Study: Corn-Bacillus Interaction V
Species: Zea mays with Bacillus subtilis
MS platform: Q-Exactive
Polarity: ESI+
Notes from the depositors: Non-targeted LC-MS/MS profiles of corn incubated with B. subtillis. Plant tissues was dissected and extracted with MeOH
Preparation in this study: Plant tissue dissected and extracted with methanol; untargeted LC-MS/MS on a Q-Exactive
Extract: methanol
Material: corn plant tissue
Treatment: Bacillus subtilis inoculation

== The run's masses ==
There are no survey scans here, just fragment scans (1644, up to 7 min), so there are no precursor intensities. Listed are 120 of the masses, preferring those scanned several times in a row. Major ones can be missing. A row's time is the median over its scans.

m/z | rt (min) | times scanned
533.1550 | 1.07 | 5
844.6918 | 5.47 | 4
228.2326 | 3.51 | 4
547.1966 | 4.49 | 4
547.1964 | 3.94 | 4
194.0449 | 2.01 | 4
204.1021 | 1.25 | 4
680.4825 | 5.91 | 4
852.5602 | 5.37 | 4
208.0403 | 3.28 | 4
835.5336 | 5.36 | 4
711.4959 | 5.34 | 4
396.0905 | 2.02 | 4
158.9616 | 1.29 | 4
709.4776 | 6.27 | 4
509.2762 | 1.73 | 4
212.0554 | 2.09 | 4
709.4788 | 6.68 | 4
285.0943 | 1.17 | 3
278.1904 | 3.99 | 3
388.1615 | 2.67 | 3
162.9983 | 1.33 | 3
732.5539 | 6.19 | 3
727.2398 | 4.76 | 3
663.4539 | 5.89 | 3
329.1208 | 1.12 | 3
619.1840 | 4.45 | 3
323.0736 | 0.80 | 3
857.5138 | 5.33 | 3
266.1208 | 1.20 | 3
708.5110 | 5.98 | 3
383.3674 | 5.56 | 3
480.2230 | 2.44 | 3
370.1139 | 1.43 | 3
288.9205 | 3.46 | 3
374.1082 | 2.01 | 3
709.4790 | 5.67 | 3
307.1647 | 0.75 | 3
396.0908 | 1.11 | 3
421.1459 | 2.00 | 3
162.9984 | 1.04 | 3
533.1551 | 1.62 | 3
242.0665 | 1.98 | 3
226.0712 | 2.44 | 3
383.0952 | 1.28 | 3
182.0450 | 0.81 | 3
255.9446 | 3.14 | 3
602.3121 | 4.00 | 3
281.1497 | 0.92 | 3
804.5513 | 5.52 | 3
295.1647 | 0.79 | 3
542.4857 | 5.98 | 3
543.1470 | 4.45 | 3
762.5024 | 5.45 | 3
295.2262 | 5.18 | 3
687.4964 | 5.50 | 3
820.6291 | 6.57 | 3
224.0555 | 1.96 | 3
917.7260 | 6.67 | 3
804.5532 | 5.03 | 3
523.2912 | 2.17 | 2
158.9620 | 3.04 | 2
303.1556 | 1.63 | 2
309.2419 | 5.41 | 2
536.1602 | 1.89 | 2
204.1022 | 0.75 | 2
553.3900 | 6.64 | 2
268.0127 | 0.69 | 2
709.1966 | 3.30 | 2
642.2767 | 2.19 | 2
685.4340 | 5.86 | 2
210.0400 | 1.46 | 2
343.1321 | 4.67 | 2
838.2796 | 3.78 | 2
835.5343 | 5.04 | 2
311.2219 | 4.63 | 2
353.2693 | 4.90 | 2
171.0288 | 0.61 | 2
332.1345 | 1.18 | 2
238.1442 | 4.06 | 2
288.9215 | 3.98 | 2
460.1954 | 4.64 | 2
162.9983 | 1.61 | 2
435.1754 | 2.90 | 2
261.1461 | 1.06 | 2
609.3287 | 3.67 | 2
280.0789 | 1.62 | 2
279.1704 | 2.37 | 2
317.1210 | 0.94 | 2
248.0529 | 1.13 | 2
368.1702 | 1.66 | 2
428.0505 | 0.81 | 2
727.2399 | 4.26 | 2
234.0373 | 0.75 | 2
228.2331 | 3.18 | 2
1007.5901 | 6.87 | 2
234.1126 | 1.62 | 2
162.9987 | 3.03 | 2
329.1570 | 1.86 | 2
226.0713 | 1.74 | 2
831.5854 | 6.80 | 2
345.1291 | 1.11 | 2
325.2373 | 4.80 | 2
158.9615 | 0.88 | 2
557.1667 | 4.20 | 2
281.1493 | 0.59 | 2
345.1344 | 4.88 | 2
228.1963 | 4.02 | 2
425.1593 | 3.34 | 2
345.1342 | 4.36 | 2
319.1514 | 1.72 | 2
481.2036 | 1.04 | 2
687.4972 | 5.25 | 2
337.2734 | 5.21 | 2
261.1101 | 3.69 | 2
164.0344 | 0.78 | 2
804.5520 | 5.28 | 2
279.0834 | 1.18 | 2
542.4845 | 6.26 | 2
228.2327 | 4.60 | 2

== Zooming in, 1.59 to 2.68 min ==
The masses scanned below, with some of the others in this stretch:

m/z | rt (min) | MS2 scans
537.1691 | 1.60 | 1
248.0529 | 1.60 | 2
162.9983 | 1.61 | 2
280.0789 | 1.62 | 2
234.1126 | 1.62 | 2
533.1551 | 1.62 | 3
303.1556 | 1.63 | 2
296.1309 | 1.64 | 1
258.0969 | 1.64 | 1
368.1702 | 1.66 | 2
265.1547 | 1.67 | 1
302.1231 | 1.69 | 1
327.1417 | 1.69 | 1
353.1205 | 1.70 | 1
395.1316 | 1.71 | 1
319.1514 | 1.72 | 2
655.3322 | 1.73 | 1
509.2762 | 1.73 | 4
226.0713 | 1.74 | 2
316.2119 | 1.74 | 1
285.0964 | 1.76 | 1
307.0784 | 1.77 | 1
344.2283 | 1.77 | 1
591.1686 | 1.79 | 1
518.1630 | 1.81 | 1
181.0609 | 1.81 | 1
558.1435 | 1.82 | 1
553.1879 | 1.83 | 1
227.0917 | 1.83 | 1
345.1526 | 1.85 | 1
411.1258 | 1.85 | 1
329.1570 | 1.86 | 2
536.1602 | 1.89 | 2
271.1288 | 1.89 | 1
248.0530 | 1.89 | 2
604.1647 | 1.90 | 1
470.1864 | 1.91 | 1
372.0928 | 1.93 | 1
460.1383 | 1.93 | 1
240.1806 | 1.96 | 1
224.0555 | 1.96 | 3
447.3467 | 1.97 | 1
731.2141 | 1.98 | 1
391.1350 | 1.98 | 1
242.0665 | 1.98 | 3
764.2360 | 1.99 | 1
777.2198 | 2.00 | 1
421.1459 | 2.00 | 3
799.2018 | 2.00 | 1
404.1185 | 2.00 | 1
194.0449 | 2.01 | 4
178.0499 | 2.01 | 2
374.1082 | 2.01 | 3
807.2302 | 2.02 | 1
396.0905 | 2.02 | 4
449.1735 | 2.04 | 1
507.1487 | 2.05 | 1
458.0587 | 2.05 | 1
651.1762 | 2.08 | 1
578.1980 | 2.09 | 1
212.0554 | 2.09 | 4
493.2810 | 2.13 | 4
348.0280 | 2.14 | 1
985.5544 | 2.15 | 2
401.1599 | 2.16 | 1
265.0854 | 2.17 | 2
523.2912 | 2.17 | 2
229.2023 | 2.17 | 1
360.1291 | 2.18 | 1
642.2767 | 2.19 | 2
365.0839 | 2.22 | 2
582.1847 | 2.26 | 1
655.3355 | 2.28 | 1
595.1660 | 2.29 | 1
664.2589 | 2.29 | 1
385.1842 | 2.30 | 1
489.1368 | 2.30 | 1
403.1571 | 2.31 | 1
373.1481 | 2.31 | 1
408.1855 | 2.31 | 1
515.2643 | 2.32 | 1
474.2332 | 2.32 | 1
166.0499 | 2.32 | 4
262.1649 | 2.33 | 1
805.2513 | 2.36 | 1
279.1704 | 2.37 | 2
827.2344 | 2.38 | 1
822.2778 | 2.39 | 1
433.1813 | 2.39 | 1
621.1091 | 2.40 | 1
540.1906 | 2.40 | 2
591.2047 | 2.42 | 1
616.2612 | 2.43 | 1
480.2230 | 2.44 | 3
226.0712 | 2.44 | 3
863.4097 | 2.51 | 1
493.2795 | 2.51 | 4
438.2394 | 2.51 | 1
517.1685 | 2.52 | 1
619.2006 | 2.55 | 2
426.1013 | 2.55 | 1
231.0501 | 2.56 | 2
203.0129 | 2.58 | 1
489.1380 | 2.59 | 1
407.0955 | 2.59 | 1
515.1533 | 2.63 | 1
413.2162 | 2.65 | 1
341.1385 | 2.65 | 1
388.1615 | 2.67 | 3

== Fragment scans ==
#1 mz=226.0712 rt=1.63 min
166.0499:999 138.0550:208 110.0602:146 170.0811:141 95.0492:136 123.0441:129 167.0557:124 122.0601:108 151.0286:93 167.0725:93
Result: Ion C10H12NO5+, likely [M+H]+ of C10H11NO5; structure open. (p = 0.96).
Peak assignments: 170.0811 = C8H12NO3+; 166.0499 = C8H8NO3+; 138.0550 = C7H8NO2+; 123.0441 = C7H7O2+; 122.0601 = C7H8NO+; 110.0602 = C6H8NO+; 95.0492 = C6H7O+

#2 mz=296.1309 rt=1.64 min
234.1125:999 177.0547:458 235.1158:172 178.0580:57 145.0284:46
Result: Ion C15H22NO3S+, likely [M]+ of C15H22NO3S; structure open. (p = 0.97).
Peak assignments: 234.1125 = C13H16NO3+; 177.0547 = C10H9O3+; 145.0284 = C9H5O2+
Candidates for C15H22NO3S [M]+, with the chance of each: COc1cc(C=CC(=O)NCCC[S+](C)C)ccc1O (in silico), p=0.23; none of these, p=0.77

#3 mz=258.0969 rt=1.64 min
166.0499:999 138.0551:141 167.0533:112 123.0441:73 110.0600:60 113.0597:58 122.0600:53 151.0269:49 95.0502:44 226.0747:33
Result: Ion C11H16NO6+, likely [M+H]+ of C11H15NO6; structure open. (p = 0.95). Likely class: Carboxylic acids and derivatives.
Peak assignments: 166.0499 = C8H8NO3+; 138.0551 = C7H8NO2+; 123.0441 = C7H7O2+; 122.0600 = C7H8NO+; 113.0597 = C6H9O2+; 110.0600 = C6H8NO+

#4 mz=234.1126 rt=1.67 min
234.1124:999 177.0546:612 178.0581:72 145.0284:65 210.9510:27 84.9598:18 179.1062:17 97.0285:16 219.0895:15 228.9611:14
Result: Composition C13H16NO3+; not identified further. (p = 0.99).
Peak assignments: 234.1124 = C13H16NO3+ (precursor); 177.0546 = C10H9O3+; 145.0284 = C9H5O2+

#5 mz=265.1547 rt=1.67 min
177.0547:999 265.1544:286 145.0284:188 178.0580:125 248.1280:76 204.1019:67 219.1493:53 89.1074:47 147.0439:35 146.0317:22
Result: Putatively Feruloylputrescine (C14H20N2O3, [M+H]+): COc1cc(C=CC(=O)NCCCCN)ccc1O. (Cinnamic acids and derivatives).
Peak assignments: 265.1544 = C14H21N2O3+ (precursor); 248.1280 = C14H18NO3+; 177.0547 = C10H9O3+ feruloyl acylium; 147.0439 = C9H7O2+ coumaroyl acylium; 145.0284 = C9H5O2+; 89.1074 = C4H13N2+

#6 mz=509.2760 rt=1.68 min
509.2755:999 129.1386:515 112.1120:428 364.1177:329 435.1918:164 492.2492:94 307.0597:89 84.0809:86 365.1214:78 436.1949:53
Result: Ion C28H37N4O5+, likely [M+H]+ of C28H36N4O5; structure open. (p = 0.97).
Peak assignments: 509.2755 = C28H37N4O5+ (precursor); 492.2492 = C28H34N3O5+; 435.1918 = C25H27N2O5+; 364.1177 = C21H18NO5+; 307.0597 = C18H11O5+; 129.1386 = C7H17N2+; 112.1120 = C7H14N+; 84.0809 = C5H10N+

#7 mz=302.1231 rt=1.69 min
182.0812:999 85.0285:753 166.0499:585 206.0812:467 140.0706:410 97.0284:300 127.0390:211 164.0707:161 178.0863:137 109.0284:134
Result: Ion C13H20NO7+, likely [M+H]+ of C13H19NO7; structure open. (p = 0.95).
Peak assignments: 206.0812 = C11H12NO3+; 182.0812 = C9H12NO3+; 178.0863 = C10H12NO2+; 166.0499 = C8H8NO3+; 164.0707 = C9H10NO2+; 140.0706 = C7H10NO2+; 127.0390 = C6H7O3+; 109.0284 = C6H5O2+; 97.0284 = C5H5O2+; 85.0285 = C4H5O2+
Candidates for C13H19NO7 [M+H]+, with the chance of each: CCC1=C(C)C(=O)N(C2OC(CO)C(O)C(O)C2O)C1=O, p=0.35; none of these, p=0.65

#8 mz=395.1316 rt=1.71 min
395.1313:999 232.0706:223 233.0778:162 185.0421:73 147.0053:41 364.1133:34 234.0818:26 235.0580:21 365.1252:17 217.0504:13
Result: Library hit: Syringin; C17H24O9; [M+Na]+; COc1cc(C=CCO)cc(OC)c1OC1OC(CO)C(O)C(O)C1O. Isomers are not excluded. Compound class: Organic oxygen compounds > Organooxygen compounds.
Peak assignments: 395.1313 = C17H24NaO9+ (precursor); 364.1133 = C16H21NaO8+•; 233.0778 = C11H14NaO4+; 232.0706 = C11H13NaO4+•; 217.0504 = C12H9O4+; 185.0421 = C6H10NaO5+

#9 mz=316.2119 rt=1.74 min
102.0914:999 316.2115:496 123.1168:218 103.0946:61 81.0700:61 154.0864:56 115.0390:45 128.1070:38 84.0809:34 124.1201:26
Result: Ion C16H30NO5+, likely [M+H]+ of C16H29NO5; structure open. (p = 0.91). Likely class: Fatty Acyls.
Peak assignments: 316.2115 = C16H30NO5+ (precursor); 154.0864 = C8H12NO2+; 123.1168 = C9H15+; 115.0390 = C5H7O3+; 102.0914 = C5H12NO+; 81.0700 = C6H9+
Candidates for C16H29NO5 [M+H]+, with the chance of each: COC(=O)CCC(=O)OCCN1C(C)(C)CC(O)CC1(C)C, p=0.11; CC1(C)CC(OC(=O)CCCC(=O)O)CC(C)(C)N1CCO (in silico), p=0.03; COC(=O)CCC(=O)OC1CC(C)(C)N(CCO)C(C)(C)C1 (in silico), p=0.03; none of these, p=0.83

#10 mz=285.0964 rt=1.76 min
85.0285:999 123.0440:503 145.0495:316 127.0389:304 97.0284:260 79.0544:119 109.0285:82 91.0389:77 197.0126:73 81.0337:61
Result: Tentatively Benzoyl-beta-D-glucoside, O=C(OC1OC(CO)C(O)C(O)C1O)c1ccccc1 or a related isomer (C13H16O7, [M+H]+). (p = 0.63). Likely class: Organooxygen compounds.
Peak assignments: 145.0495 = C6H9O4+; 127.0389 = C6H7O3+; 123.0440 = C7H7O2+; 109.0285 = C6H5O2+; 97.0284 = C5H5O2+; 91.0389 = C3H7O3+; 85.0285 = C4H5O2+; 81.0337 = C5H5O+; 79.0544 = C6H7+

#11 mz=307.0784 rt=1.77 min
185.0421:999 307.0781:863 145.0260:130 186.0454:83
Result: Elutes with scan 10, and the two masses fit one molecule, C13H16O7, as [M+H]+ there and [M+Na]+ here. So this ion is probably C13H16NaO7+.
Peak assignments: 307.0781 = C13H16NaO7+ (precursor); 185.0421 = C6H10NaO5+; 145.0260 = C7H6NaO2+
Candidates for C13H16O7 [M+Na]+, with the chance of each: Benzoyl-beta-D-glucoside, O=C(OC1OC(CO)C(O)C(O)C1O)c1ccccc1, p=0.28; Helicin, O=Cc1ccccc1OC1OC(CO)C(O)C(O)C1O, p=0.21; Helicid, O=Cc1ccc(OC2OC(CO)C(O)C(O)C2O)cc1, p=0.04; none of these, p=0.47

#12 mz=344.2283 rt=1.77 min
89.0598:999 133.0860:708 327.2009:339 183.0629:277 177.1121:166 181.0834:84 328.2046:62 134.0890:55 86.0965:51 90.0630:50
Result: C14H30O8, seen as [M+NH4]+; assigned to heptaethylene glycol, OCCOCCOCCOCCOCCOCCOCCO. (p = 0.94). Likely class: Organooxygen compounds.
Peak assignments: 327.2009 = C14H31O8+; 177.1121 = C8H17O4+; 133.0860 = C6H13O3+; 89.0598 = C4H9O2+
Candidates for C14H30O8 [M+NH4]+, with the chance of each: heptaethylene glycol, OCCOCCOCCOCCOCCOCCOCCO, p=0.94; none of these, p=0.06

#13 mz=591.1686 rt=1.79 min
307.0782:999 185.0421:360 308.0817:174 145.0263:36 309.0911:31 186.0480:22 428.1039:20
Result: Comes out with scan 10, and the two masses fit one molecule, C13H16O7, as [M+H]+ there and [2M+Na]+ here. So this ion is probably C26H32NaO14+.
Peak assignments: 307.0782 = C13H16NaO7+; 185.0421 = C6H10NaO5+

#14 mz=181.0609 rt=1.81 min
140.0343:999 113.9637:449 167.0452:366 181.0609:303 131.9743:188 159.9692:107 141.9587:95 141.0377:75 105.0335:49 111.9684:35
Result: Composition C8H9N2O3+; not identified further. (p = 0.98). Likely class: Pyridines and derivatives.
Peak assignments: 181.0609 = C8H9N2O3+ (precursor); 167.0452 = C7H7N2O3+; 140.0343 = C6H6NO3+; 105.0335 = C7H5O+

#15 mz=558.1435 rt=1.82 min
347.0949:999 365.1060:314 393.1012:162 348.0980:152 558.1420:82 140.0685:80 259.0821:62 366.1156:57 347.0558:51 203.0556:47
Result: Ion C21H29NNaO15+, likely [M+Na]+ of C21H29NO15; structure open. (p = 0.95).
Peak assignments: 558.1420 = C21H29NNaO15+ (precursor); 366.1156 = C15H21NNaO8+; 347.0949 = C12H20NaO10+; 259.0821 = C11H15O7+; 203.0556 = C8H11O6+; 140.0685 = C5H11NNaO2+
Candidates for C21H29NO15 [M+Na]+, with the chance of each: COc1ccc2c(c1)OC(OC1OC(COC3OC(CO)C(O)C(O)C3O)C(O)C(O)C1O)C(=O)N2O (in silico), p=0.07; COc1ccc2c(c1)OC(OC1OC(CO)C(OC3OC(CO)C(O)C(O)C3O)C(O)C1O)C(=O)N2O (in silico), p=0.05; none of these, p=0.88

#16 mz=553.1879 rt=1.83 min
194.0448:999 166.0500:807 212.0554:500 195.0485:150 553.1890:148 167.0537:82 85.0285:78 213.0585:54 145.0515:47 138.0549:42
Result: Comes out with scan 15, and together they fit one molecule, C21H29NO15, as [M+Na]+ there and [M+NH4]+ here. Tentatively DIBOA dihexose, COc1ccc2c(c1)OC(OC1OC(CO)C(O)C(OC3OC(CO)C(O)C(O)C3O)C1O)C(=O)N2O or a related isomer (C21H29NO15, [M+NH4]+). (p = 0.53). Likely class: Benzoxazines.
Peak assignments: 553.1890 = C21H33N2O15+ (precursor); 212.0554 = C9H10NO5+; 194.0448 = C9H8NO4+; 166.0500 = C8H8NO3+; 138.0549 = C7H8NO2+; 85.0285 = C4H5O2+
Candidates for C21H29NO15 [M+NH4]+, with the chance of each: DIBOA dihexose, COc1ccc2c(c1)OC(OC1OC(CO)C(O)C(OC3OC(CO)C(O)C(O)C3O)C1O)C(=O)N2O, p=0.26; COc1ccc2c(c1)OC(OC1OC(CO)C(O)C(O)C1O)C(=O)N2OC1OC(CO)C(O)C(O)C1O, p=0.13; COc1ccc2c(c1)OC(OC1OC(COC3OC(CO)C(O)C(O)C3O)C(O)C(O)C1O)C(=O)N2O (in silico), p=0.05; COc1ccc2c(c1)OC(OC1OC(CO)C(OC3OC(CO)C(O)C(O)C3O)C(O)C1O)C(=O)N2O (in silico), p=0.03; DIMBOA + O-Hex-Hex, COc1ccc2c(c1)OC(OC1OC(CO)C(O)C(O)C1OC1OC(CO)C(O)C(O)C1O)C(=O)N2O (in silico), p=0.03; none of these, p=0.50

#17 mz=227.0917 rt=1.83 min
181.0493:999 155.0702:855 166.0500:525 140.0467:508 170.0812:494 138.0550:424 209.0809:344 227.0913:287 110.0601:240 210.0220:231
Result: Ion C11H15O5+, likely [M+H]+ of C11H14O5; structure open. (p = 0.91).
Peak assignments: 227.0913 = C11H15O5+ (precursor); 209.0809 = C11H13O4+; 181.0493 = C9H9O4+; 155.0702 = C8H11O3+; 140.0467 = C7H8O3+•
Candidates for C11H14O5 [M+H]+, with the chance of each: COc1cc(C(=O)CCO)cc(OC)c1O, p=0.15; none of these, p=0.85

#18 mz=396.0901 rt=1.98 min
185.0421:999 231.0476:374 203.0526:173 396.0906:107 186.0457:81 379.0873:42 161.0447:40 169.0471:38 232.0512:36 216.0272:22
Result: [M+Na]+ of C15H19NO10; probably DIMBOA + O-Hex, COc1ccc2c(c1)OC(OC1OC(CO)C(O)C(O)C1O)C(=O)N2O or a near isomer. (p = 0.86).
Peak assignments: 396.0906 = C15H19NNaO10+ (precursor); 231.0476 = C7H12NaO7+; 203.0526 = C6H12NaO6+; 185.0421 = C6H10NaO5+; 161.0447 = C6H9O5+

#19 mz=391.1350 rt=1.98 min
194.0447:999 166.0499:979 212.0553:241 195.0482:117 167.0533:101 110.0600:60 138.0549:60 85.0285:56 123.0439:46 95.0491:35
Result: Elutes with scan 18, and the two masses fit one molecule, C15H19NO10, as [M+Na]+ there and [M+NH4]+ here. [M+NH4]+ of C15H19NO10: DIMBOA + O-Hex, COc1ccc2c(c1)OC(OC1OC(CO)C(O)C(O)C1O)C(=O)N2O, or an isomer much like it. (p = 0.90). Likely class: Organooxygen compounds.
Peak assignments: 212.0553 = C9H10NO5+; 194.0447 = C9H8NO4+; 166.0499 = C8H8NO3+; 138.0549 = C7H8NO2+; 123.0439 = C7H7O2+; 110.0600 = C6H8NO+; 85.0285 = C4H5O2+

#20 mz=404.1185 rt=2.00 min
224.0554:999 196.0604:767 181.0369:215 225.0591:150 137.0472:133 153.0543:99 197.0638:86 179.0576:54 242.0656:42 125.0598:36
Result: Tentatively COc1ccc2c(c1OC)OC(OC1OC(CO)C(O)C(O)C1O)C(=O)N2O or a related isomer (C16H21NO11, [M+H]+). (p = 0.58). Likely class: Organooxygen compounds.
Peak assignments: 242.0656 = C10H12NO6+; 224.0554 = C10H10NO5+; 196.0604 = C9H10NO4+; 181.0369 = C8H7NO4+•; 153.0543 = C8H9O3+; 137.0472 = C7H7NO2+•

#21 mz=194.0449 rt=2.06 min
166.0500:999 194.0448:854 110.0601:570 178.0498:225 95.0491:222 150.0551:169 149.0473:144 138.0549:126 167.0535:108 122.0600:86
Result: Composition C9H8NO4+; not identified further. (p = 1.00).
Peak assignments: 194.0448 = C9H8NO4+ (precursor); 166.0500 = C8H8NO3+; 150.0551 = C8H8NO2+; 149.0473 = C8H7NO2+•; 138.0549 = C7H8NO2+; 122.0600 = C7H8NO+; 110.0601 = C6H8NO+; 95.0491 = C6H7O+

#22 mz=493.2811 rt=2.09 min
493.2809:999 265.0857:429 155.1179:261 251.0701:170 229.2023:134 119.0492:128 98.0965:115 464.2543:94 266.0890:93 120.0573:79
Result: Tentatively O=C1C2c3cc(ccc3OC2c2ccc(O)cc2)C2CC(O)=NCCCN1CCCCNCCCN2 or a related isomer (C28H36N4O4, [M+H]+). (p = 0.52). Likely class: 2-arylbenzofuran flavonoids.
Peak assignments: 493.2809 = C28H37N4O4+ (precursor); 464.2543 = C27H34N3O4+; 265.0857 = C17H13O3+; 251.0701 = C16H11O3+; 229.2023 = C11H25N4O+; 155.1179 = C8H15N2O+; 120.0573 = C8H8O+•; 119.0492 = C8H7O+; 98.0965 = C6H12N+
Candidates for C28H36N4O4 [M+H]+, with the chance of each: O=C1C2c3cc(ccc3OC2c2ccc(O)cc2)C2CC(O)=NCCCN1CCCCNCCCN2, p=0.35; O=C1CC2NCCCNCCCCN(CCCN1)C(=O)C=Cc1ccc(O)c(c1)Oc1ccc2cc1, p=0.12; O=C1CC2NCCCNCCCCN(CCCN1)C(=O)C1c3c(cccc32)OC1c1ccc(O)cc1, p=0.11; O=C1CC2NCCCCNCCCN(CCCN1)C(=O)C1c3cc2ccc3OC1c1ccc(O)cc1, p=0.06; none of these, p=0.36

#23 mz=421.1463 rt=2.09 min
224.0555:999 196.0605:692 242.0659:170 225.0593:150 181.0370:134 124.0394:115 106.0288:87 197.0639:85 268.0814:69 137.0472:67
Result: Elutes with scan 20, and the two masses fit one molecule, C16H21NO11, as [M+H]+ there and [M+NH4]+ here. [M+NH4]+ of C16H21NO11; probably COc1ccc2c(c1OC)OC(OC1OC(CO)C(O)C(O)C1O)C(=O)N2O or a near isomer. (p = 0.71). Likely class: Organooxygen compounds.
Peak assignments: 268.0814 = C12H14NO6+; 242.0659 = C10H12NO6+; 224.0555 = C10H10NO5+; 196.0605 = C9H10NO4+; 181.0370 = C8H7NO4+•; 124.0394 = C6H6NO2+; 106.0288 = C6H4NO+

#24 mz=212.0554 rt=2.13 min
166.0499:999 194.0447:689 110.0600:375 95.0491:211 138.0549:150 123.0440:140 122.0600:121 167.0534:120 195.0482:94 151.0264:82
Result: [M+H]+ of C9H9NO5, probably DIMBOA, COc1ccc2c(c1)OC(O)C(=O)N2O. (p = 0.80). Likely class: Benzoxazines.
Peak assignments: 194.0447 = C9H8NO4+; 166.0499 = C8H8NO3+; 138.0549 = C7H8NO2+; 123.0440 = C7H7O2+; 122.0600 = C7H8NO+; 110.0600 = C6H8NO+; 95.0491 = C6H7O+
Candidates for C9H9NO5 [M+H]+, with the chance of each: DIMBOA, COc1ccc2c(c1)OC(O)C(=O)N2O, p=0.80; none of these, p=0.20

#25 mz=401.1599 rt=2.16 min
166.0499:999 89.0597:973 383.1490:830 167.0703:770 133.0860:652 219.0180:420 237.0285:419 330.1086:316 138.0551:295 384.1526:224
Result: Neutral losses: H2O to 383.1490. Fragments with one fitting formula: 89.0597 C4H9O2+.

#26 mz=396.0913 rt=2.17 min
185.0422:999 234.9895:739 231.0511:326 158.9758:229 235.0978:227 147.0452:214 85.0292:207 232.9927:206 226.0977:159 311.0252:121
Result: Tentatively DIMBOA + O-Hex, COc1ccc2c(c1)OC(OC1OC(CO)C(O)C(O)C1O)C(=O)N2O or a related isomer (C15H19NO10, [M+Na]+). A better scan would help confirm this. (p = 0.65).
Peak assignments: 311.0252 = C10H10NNaO9+•; 235.0978 = C13H15O4+; 232.9927 = C7H5O9+; 231.0511 = C9H11O7+; 226.0977 = C13H15NaO2+•; 185.0422 = C6H10NaO5+; 85.0292 = C4H5O2+

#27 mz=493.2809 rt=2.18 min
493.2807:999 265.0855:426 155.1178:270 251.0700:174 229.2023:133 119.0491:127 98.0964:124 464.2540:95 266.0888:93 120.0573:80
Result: Tentatively O=C1C2c3cc(ccc3OC2c2ccc(O)cc2)C2CC(O)=NCCCN1CCCCNCCCN2 or a related isomer (C28H36N4O4, [M+H]+). (p = 0.52). Likely class: 2-arylbenzofuran flavonoids.
Peak assignments: 493.2807 = C28H37N4O4+ (precursor); 464.2540 = C27H34N3O4+; 265.0855 = C17H13O3+; 251.0700 = C16H11O3+; 229.2023 = C11H25N4O+; 155.1178 = C8H15N2O+; 120.0573 = C8H8O+•; 119.0491 = C8H7O+; 98.0964 = C6H12N+
Candidates for C28H36N4O4 [M+H]+, with the chance of each: O=C1C2c3cc(ccc3OC2c2ccc(O)cc2)C2CC(O)=NCCCN1CCCCNCCCN2, p=0.35; O=C1CC2NCCCNCCCCN(CCCN1)C(=O)C=Cc1ccc(O)c(c1)Oc1ccc2cc1, p=0.12; O=C1CC2NCCCNCCCCN(CCCN1)C(=O)C1c3c(cccc32)OC1c1ccc(O)cc1, p=0.11; O=C1CC2NCCCCNCCCN(CCCN1)C(=O)C1c3cc2ccc3OC1c1ccc(O)cc1, p=0.06; none of these, p=0.36

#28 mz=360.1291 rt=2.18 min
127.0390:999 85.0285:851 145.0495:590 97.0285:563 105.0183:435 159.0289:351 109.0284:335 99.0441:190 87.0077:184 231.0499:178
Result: [M+NH4]+ of C15H18O9; probably O=C(O)CC(=O)OCC1OC(Oc2ccccc2)C(O)C(O)C1O or a near isomer. (p = 0.72).
Peak assignments: 231.0499 = C9H11O7+; 159.0289 = C6H7O5+; 145.0495 = C6H9O4+; 127.0390 = C6H7O3+; 109.0284 = C6H5O2+; 105.0183 = C3H5O4+; 99.0441 = C5H7O2+; 97.0285 = C5H5O2+; 87.0077 = C3H3O3+; 85.0285 = C4H5O2+

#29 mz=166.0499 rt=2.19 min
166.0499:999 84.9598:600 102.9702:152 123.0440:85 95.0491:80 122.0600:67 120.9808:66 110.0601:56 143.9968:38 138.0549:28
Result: Composition C8H8NO3+; not identified further. May be an in-source fragment.

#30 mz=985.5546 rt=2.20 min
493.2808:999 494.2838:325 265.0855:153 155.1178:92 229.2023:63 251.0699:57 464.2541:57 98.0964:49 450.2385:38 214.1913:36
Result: Tentative composition C56H73N8O8+. (p = 0.62).
Peak assignments: 251.0699 = C16H11O3+; 229.2023 = C11H25N4O+; 155.1178 = C8H15N2O+; 98.0964 = C6H12N+

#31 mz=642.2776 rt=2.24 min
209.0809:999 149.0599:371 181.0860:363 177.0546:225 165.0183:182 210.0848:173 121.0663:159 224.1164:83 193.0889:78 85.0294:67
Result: Ion C30H44NO14+, likely [M+NH4]+ of C30H40O14; structure open. (p = 0.87).
Peak assignments: 209.0809 = C11H13O4+; 181.0860 = C10H13O3+; 177.0546 = C10H9O3+; 165.0183 = C8H5O4+; 149.0599 = C9H9O2+; 85.0294 = C4H5O2+

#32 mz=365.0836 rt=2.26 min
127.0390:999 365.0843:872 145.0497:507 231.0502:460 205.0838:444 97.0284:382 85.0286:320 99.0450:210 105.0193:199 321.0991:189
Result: Appears at about the same time as scan 28, and together they fit one molecule, C15H18O9, as [M+NH4]+ there and [M+Na]+ here. So this ion is probably C15H18NaO9+.
Peak assignments: 365.0843 = C15H18NaO9+ (precursor); 231.0502 = C9H11O7+; 205.0838 = C10H14NaO3+; 145.0497 = C6H9O4+; 127.0390 = C6H7O3+; 99.0450 = C5H7O2+; 97.0284 = C5H5O2+; 85.0286 = C4H5O2+
Candidates for C15H18O9 [M+Na]+, with the chance of each: O=C(O)CC(=O)OCC1OC(Oc2ccccc2)C(O)C(O)C1O, p=0.37; none of these, p=0.63

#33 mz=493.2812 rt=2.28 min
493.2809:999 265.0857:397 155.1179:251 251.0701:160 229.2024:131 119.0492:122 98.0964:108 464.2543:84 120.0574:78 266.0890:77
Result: Tentatively O=C1C2c3cc(ccc3OC2c2ccc(O)cc2)C2CC(O)=NCCCN1CCCCNCCCN2 or a related isomer (C28H36N4O4, [M+H]+). (p = 0.52). Likely class: 2-arylbenzofuran flavonoids.
Peak assignments: 493.2809 = C28H37N4O4+ (precursor); 464.2543 = C27H34N3O4+; 265.0857 = C17H13O3+; 251.0701 = C16H11O3+; 229.2024 = C11H25N4O+; 155.1179 = C8H15N2O+; 120.0574 = C8H8O+•; 119.0492 = C8H7O+; 98.0964 = C6H12N+
Candidates for C28H36N4O4 [M+H]+, with the chance of each: O=C1C2c3cc(ccc3OC2c2ccc(O)cc2)C2CC(O)=NCCCN1CCCCNCCCN2, p=0.35; O=C1CC2NCCCNCCCCN(CCCN1)C(=O)C=Cc1ccc(O)c(c1)Oc1ccc2cc1, p=0.12; O=C1CC2NCCCNCCCCN(CCCN1)C(=O)C1c3c(cccc32)OC1c1ccc(O)cc1, p=0.11; O=C1CC2NCCCCNCCCN(CCCN1)C(=O)C1c3cc2ccc3OC1c1ccc(O)cc1, p=0.06; none of these, p=0.36

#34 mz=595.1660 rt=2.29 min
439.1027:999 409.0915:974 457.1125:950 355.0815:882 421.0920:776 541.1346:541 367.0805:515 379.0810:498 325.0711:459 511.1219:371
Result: Composition C27H31O15+; not identified further. (p = 1.00).
Peak assignments: 541.1346 = C27H25O12+; 511.1219 = C26H23O11+; 457.1125 = C23H21O10+; 367.0805 = C20H15O7+; 355.0815 = C19H15O7+; 325.0711 = C18H13O6+

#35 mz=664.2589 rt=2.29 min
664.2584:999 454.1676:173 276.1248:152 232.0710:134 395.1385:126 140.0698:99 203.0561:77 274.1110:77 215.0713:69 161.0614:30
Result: Tentative composition C30H43NNaO14+. This ion alone may not settle the call. (p = 0.89).
Peak assignments: 664.2584 = C30H43NNaO14+ (precursor); 454.1676 = C19H29NNaO10+; 395.1385 = C12H27O14+; 276.1248 = C15H18NO4+; 232.0710 = C11H13NaO4+•; 215.0713 = C13H11O3+; 203.0561 = C8H11O6+; 140.0698 = C7H10NO2+

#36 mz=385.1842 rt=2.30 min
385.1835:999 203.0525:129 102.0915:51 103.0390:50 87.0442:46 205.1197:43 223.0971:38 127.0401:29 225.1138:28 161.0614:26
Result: Neutral losses: C6H12O6 to 205.1197. Fragments with one fitting formula: 103.0390 C4H7O3+, 102.0915 C5H12NO+, 87.0442 C4H7O2+.

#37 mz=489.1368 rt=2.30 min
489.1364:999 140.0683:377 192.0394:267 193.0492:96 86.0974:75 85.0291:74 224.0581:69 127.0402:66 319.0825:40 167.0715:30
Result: Fragments with one fitting formula: 86.0974 C5H12N+, 85.0291 C4H5O2+.

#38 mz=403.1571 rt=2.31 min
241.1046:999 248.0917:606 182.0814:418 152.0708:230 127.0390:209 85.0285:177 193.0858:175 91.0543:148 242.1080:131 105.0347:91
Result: Ion C16H28NaO10+, likely [M+Na]+ of C16H28O10; structure open. (p = 0.81).
Peak assignments: 241.1046 = C10H18NaO5+; 193.0858 = C11H13O3+; 127.0390 = C6H7O3+; 91.0543 = C7H7+; 85.0285 = C4H5O2+

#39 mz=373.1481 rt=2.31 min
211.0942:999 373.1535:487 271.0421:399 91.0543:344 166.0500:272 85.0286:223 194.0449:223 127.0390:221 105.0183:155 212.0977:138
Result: Tentative composition C15H26NaO9+. This ion alone may not settle the call. (p = 0.63).
Peak assignments: 271.0421 = C9H12NaO8+; 211.0942 = C9H16NaO4+; 127.0390 = C6H7O3+; 105.0183 = C3H5O4+; 91.0543 = C7H7+; 85.0286 = C4H5O2+

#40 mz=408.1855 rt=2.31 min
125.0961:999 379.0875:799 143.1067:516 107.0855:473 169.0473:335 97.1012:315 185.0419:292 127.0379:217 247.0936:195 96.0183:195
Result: Fragments with one fitting formula: 107.0855 C8H11+, 97.1012 C7H13+, 96.0183 C3H2N3O+.

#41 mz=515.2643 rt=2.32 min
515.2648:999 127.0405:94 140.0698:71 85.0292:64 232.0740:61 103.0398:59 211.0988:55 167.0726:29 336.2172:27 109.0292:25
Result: Tentative composition C28H36N4NaO4+. This ion alone may not settle the call. (p = 0.89).
Peak assignments: 515.2648 = C28H36N4NaO4+ (precursor); 336.2172 = C19H30NO4+; 232.0740 = C14H11NNaO+; 211.0988 = C12H11N4+; 167.0726 = C12H9N+•; 140.0698 = C7H10NO2+; 109.0292 = C6H5O2+; 103.0398 = C4H7O3+; 85.0292 = C4H5O2+

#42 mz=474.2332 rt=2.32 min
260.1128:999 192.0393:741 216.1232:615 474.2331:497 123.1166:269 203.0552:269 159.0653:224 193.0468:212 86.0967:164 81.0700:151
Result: Fragments with one fitting formula: 123.1166 C9H15+, 86.0967 C5H12N+, 81.0700 C6H9+.

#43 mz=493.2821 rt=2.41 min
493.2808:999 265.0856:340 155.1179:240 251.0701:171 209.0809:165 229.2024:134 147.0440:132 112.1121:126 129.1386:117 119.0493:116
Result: Tentatively O=C1C2c3cc(ccc3OC2c2ccc(O)cc2)C2CC(O)=NCCCN1CCCCNCCCN2 or a related isomer (C28H36N4O4, [M+H]+). (p = 0.51).
Peak assignments: 493.2808 = C28H37N4O4+ (precursor); 265.0856 = C17H13O3+; 251.0701 = C16H11O3+; 229.2024 = C11H25N4O+; 209.0809 = C11H13O4+; 155.1179 = C8H15N2O+; 147.0440 = C9H7O2+; 129.1386 = C7H17N2+; 119.0493 = C8H7O+; 112.1121 = C7H14N+
Candidates for C28H36N4O4 [M+H]+, with the chance of each: O=C1C2c3cc(ccc3OC2c2ccc(O)cc2)C2CC(O)=NCCCN1CCCCNCCCN2, p=0.35; O=C1CC2NCCCNCCCCN(CCCN1)C(=O)C=Cc1ccc(O)c(c1)Oc1ccc2cc1, p=0.12; O=C1CC2NCCCNCCCCN(CCCN1)C(=O)C1c3c(cccc32)OC1c1ccc(O)cc1, p=0.11; O=C1CC2NCCCCNCCCN(CCCN1)C(=O)C1c3cc2ccc3OC1c1ccc(O)cc1, p=0.06; none of these, p=0.36

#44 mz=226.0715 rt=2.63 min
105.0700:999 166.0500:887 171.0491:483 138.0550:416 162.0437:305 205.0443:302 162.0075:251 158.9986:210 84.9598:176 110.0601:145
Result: Ion C10H12NO5+, likely [M+H]+ of C10H11NO5; structure open. (p = 0.90).
Peak assignments: 166.0500 = C8H8NO3+; 138.0550 = C7H8NO2+; 110.0601 = C6H8NO+; 105.0700 = C8H9+
Candidates for C10H11NO5 [M+H]+, with the chance of each: HDMBOA, COc1ccc2c(c1)OC(O)C(=O)N2OC, p=0.12; none of these, p=0.88

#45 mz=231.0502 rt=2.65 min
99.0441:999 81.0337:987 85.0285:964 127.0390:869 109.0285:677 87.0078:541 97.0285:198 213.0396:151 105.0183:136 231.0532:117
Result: Composition C9H11O7+; not identified further. (p = 0.99).
Peak assignments: 213.0396 = C9H9O6+; 127.0390 = C6H7O3+; 109.0285 = C6H5O2+; 105.0183 = C3H5O4+; 99.0441 = C5H7O2+; 97.0285 = C5H5O2+; 87.0078 = C3H3O3+; 85.0285 = C4H5O2+; 81.0337 = C5H5O+

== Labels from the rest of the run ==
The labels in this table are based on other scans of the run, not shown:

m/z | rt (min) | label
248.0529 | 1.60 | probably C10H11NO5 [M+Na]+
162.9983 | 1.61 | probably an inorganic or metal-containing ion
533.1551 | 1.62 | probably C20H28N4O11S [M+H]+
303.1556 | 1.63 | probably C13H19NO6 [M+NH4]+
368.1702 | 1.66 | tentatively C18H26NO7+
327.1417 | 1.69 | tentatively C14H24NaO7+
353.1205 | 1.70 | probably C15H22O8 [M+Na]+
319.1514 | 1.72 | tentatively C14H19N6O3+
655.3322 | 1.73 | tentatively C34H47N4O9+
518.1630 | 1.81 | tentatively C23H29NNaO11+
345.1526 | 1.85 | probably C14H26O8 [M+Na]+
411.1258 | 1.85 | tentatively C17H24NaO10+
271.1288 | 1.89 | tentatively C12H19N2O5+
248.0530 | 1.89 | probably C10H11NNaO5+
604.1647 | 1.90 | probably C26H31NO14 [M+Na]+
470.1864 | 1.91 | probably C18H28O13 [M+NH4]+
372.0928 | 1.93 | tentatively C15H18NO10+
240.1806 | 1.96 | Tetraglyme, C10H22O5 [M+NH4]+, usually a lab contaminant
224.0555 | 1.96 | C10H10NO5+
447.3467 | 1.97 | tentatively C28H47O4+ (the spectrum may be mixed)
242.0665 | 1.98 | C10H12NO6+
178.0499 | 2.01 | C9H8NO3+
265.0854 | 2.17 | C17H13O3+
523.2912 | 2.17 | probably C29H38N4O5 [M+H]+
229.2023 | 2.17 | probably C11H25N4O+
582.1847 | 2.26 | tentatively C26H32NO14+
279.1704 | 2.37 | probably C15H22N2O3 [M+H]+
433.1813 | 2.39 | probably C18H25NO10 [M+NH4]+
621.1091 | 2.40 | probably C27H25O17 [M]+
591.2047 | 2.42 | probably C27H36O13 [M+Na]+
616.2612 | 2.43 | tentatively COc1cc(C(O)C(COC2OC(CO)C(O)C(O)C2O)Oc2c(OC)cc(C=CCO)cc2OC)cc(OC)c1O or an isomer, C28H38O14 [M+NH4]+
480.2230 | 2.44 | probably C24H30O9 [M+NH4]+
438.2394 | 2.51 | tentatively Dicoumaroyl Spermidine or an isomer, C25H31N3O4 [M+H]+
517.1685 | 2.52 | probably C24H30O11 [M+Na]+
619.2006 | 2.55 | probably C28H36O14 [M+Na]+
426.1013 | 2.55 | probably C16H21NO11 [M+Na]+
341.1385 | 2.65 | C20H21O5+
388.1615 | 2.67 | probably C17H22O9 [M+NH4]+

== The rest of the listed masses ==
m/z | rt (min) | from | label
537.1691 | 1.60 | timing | probably [2M+Na]+ of the molecule that gives 258.0969 (C11H15NO6)
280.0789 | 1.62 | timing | probably [M+Na]+ of the molecule that gives 258.0969 (C11H15NO6)
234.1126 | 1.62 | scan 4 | C13H16NO3+
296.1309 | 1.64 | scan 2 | probably C15H22NO3S [M]+
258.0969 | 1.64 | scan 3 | probably C11H15NO6 [M+H]+
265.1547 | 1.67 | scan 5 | putatively Feruloylputrescine, C14H20N2O3 [M+H]+
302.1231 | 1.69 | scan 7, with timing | probably [M+NH4]+ of the molecule that gives 285.0964 (tentatively Benzoyl-beta-D-glucoside or an isomer)
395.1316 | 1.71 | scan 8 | putatively Syringin or an isomer, C17H24O9 [M+Na]+
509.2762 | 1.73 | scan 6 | probably C28H36N4O5 [M+H]+
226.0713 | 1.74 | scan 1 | probably C10H11NO5 [M+H]+
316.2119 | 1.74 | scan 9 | probably C16H29NO5 [M+H]+
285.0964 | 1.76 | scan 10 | tentatively Benzoyl-beta-D-glucoside or an isomer, C13H16O7 [M+H]+
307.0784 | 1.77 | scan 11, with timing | probably [M+Na]+ of the molecule that gives 285.0964 (tentatively Benzoyl-beta-D-glucoside or an isomer)
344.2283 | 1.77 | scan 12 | heptaethylene glycol, C14H30O8 [M+NH4]+, usually a lab contaminant
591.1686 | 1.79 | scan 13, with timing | probably [2M+Na]+ of the molecule that gives 285.0964 (tentatively Benzoyl-beta-D-glucoside or an isomer)
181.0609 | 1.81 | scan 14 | C8H9N2O3+
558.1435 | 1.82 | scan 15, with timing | probably [M+Na]+ of the molecule that gives 553.1879 (tentatively DIBOA dihexose or an isomer)
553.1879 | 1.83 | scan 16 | tentatively DIBOA dihexose or an isomer, C21H29NO15 [M+NH4]+
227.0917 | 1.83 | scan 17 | probably C11H14O5 [M+H]+
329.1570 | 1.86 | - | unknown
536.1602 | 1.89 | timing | probably [M+H]+ of the molecule that gives 553.1879 (tentatively DIBOA dihexose or an isomer)
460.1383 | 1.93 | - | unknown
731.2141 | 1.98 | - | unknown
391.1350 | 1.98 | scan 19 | DIMBOA + O-Hex or an isomer, C15H19NO10 [M+NH4]+
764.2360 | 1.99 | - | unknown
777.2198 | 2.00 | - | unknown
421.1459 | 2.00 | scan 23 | likely COc1ccc2c(c1OC)OC(OC1OC(CO)C(O)C(O)C1O)C(=O)N2O or an isomer, C16H21NO11 [M+NH4]+
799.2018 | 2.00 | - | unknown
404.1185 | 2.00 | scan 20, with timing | probably [M+H]+ of the molecule that gives 421.1459 (C16H21NO11)
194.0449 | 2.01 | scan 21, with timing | probably [M+H-H2O]+ of the molecule that gives 212.0554 (likely DIMBOA)
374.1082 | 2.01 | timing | probably [M+H]+ of the molecule that gives 391.1350 (DIMBOA + O-Hex or an isomer)
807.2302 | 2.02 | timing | probably [2M+H]+ of the molecule that gives 421.1459 (C16H21NO11)
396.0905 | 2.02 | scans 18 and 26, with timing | probably [M+Na]+ of the molecule that gives 391.1350 (DIMBOA + O-Hex or an isomer)
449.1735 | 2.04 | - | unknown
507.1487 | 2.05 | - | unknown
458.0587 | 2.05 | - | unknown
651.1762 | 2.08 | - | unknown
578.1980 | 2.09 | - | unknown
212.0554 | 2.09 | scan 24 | likely DIMBOA, C9H9NO5 [M+H]+
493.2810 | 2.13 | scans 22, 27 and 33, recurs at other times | tentatively O=C1C2c3cc(ccc3OC2c2ccc(O)cc2)C2CC(O)=NCCCN1CCCCNCCCN2 or an isomer, C28H36N4O4 [M+H]+ (perhaps background, or a peak's tail)
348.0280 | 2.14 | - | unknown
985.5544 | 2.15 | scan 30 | tentatively C56H73N8O8+
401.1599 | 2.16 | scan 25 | unknown
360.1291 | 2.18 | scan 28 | likely O=C(O)CC(=O)OCC1OC(Oc2ccccc2)C(O)C(O)C1O or an isomer, C15H18O9 [M+NH4]+
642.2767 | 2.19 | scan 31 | probably C30H40O14 [M+NH4]+
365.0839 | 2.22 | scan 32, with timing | probably [M+Na]+ of the molecule that gives 360.1291 (likely O=C(O)CC(=O)OCC1OC(Oc2ccccc2)C(O)C(O)C1O or an isomer)
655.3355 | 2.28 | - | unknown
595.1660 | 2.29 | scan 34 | C27H31O15+
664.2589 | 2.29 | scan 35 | tentatively C30H43NNaO14+
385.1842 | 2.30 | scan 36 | unknown
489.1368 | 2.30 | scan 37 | unknown
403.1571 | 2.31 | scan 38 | probably C16H28O10 [M+Na]+
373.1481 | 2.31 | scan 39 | tentatively C15H26NaO9+
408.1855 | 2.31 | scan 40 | unknown
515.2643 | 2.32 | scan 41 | tentatively C28H36N4NaO4+
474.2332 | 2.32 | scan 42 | unknown
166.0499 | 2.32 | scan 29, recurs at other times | probably C8H8NO3+ (perhaps background, or a peak's tail)
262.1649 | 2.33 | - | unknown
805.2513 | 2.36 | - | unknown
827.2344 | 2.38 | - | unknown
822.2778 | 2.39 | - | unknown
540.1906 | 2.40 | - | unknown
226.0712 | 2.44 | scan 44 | probably C10H11NO5 [M+H]+
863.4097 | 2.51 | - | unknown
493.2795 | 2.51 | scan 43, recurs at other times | tentatively O=C1C2c3cc(ccc3OC2c2ccc(O)cc2)C2CC(O)=NCCCN1CCCCNCCCN2 or an isomer, C28H36N4O4 [M+H]+ (perhaps background, or a peak's tail)
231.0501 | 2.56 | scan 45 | C9H11O7+
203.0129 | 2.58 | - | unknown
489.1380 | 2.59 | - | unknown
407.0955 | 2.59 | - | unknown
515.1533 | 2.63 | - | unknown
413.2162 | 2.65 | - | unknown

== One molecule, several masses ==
- At 1.64 min, 3 masses probably come from one molecule, C11H15NO6: 258.0969 [M+H]+, 280.0789 [M+Na]+ and 537.1691 [2M+Na]+.
- At 1.76 min, 4 masses probably come from one molecule, tentatively Benzoyl-beta-D-glucoside or an isomer (C13H16O7): 285.0964 [M+H]+, 307.0784 [M+Na]+, 302.1231 [M+NH4]+ and 591.1686 [2M+Na]+.
- At 1.83 min, 3 masses probably come from one molecule, tentatively DIBOA dihexose or an isomer (C21H29NO15): 553.1879 [M+NH4]+, 536.1602 [M+H]+ and 558.1435 [M+Na]+.
- At 1.98 min, 3 masses probably come from one molecule, DIMBOA + O-Hex or an isomer (C15H19NO10): 391.1350 [M+NH4]+, 374.1082 [M+H]+ and 396.0905 [M+Na]+.
- At 2.00 min, 3 masses probably come from one molecule, likely COc1ccc2c(c1OC)OC(OC1OC(CO)C(O)C(O)C1O)C(=O)N2O or an isomer (C16H21NO11): 421.1459 [M+NH4]+, 404.1185 [M+H]+ and 807.2302 [2M+H]+.
- At 2.09 min, 2 masses probably come from one molecule, likely DIMBOA (C9H9NO5): 212.0554 [M+H]+ and 194.0449 [M+H-H2O]+.
- At 2.18 min, 2 masses probably come from one molecule, likely O=C(O)CC(=O)OCC1OC(Oc2ccccc2)C(O)C(O)C1O or an isomer (C15H18O9): 360.1291 [M+NH4]+ and 365.0839 [M+Na]+.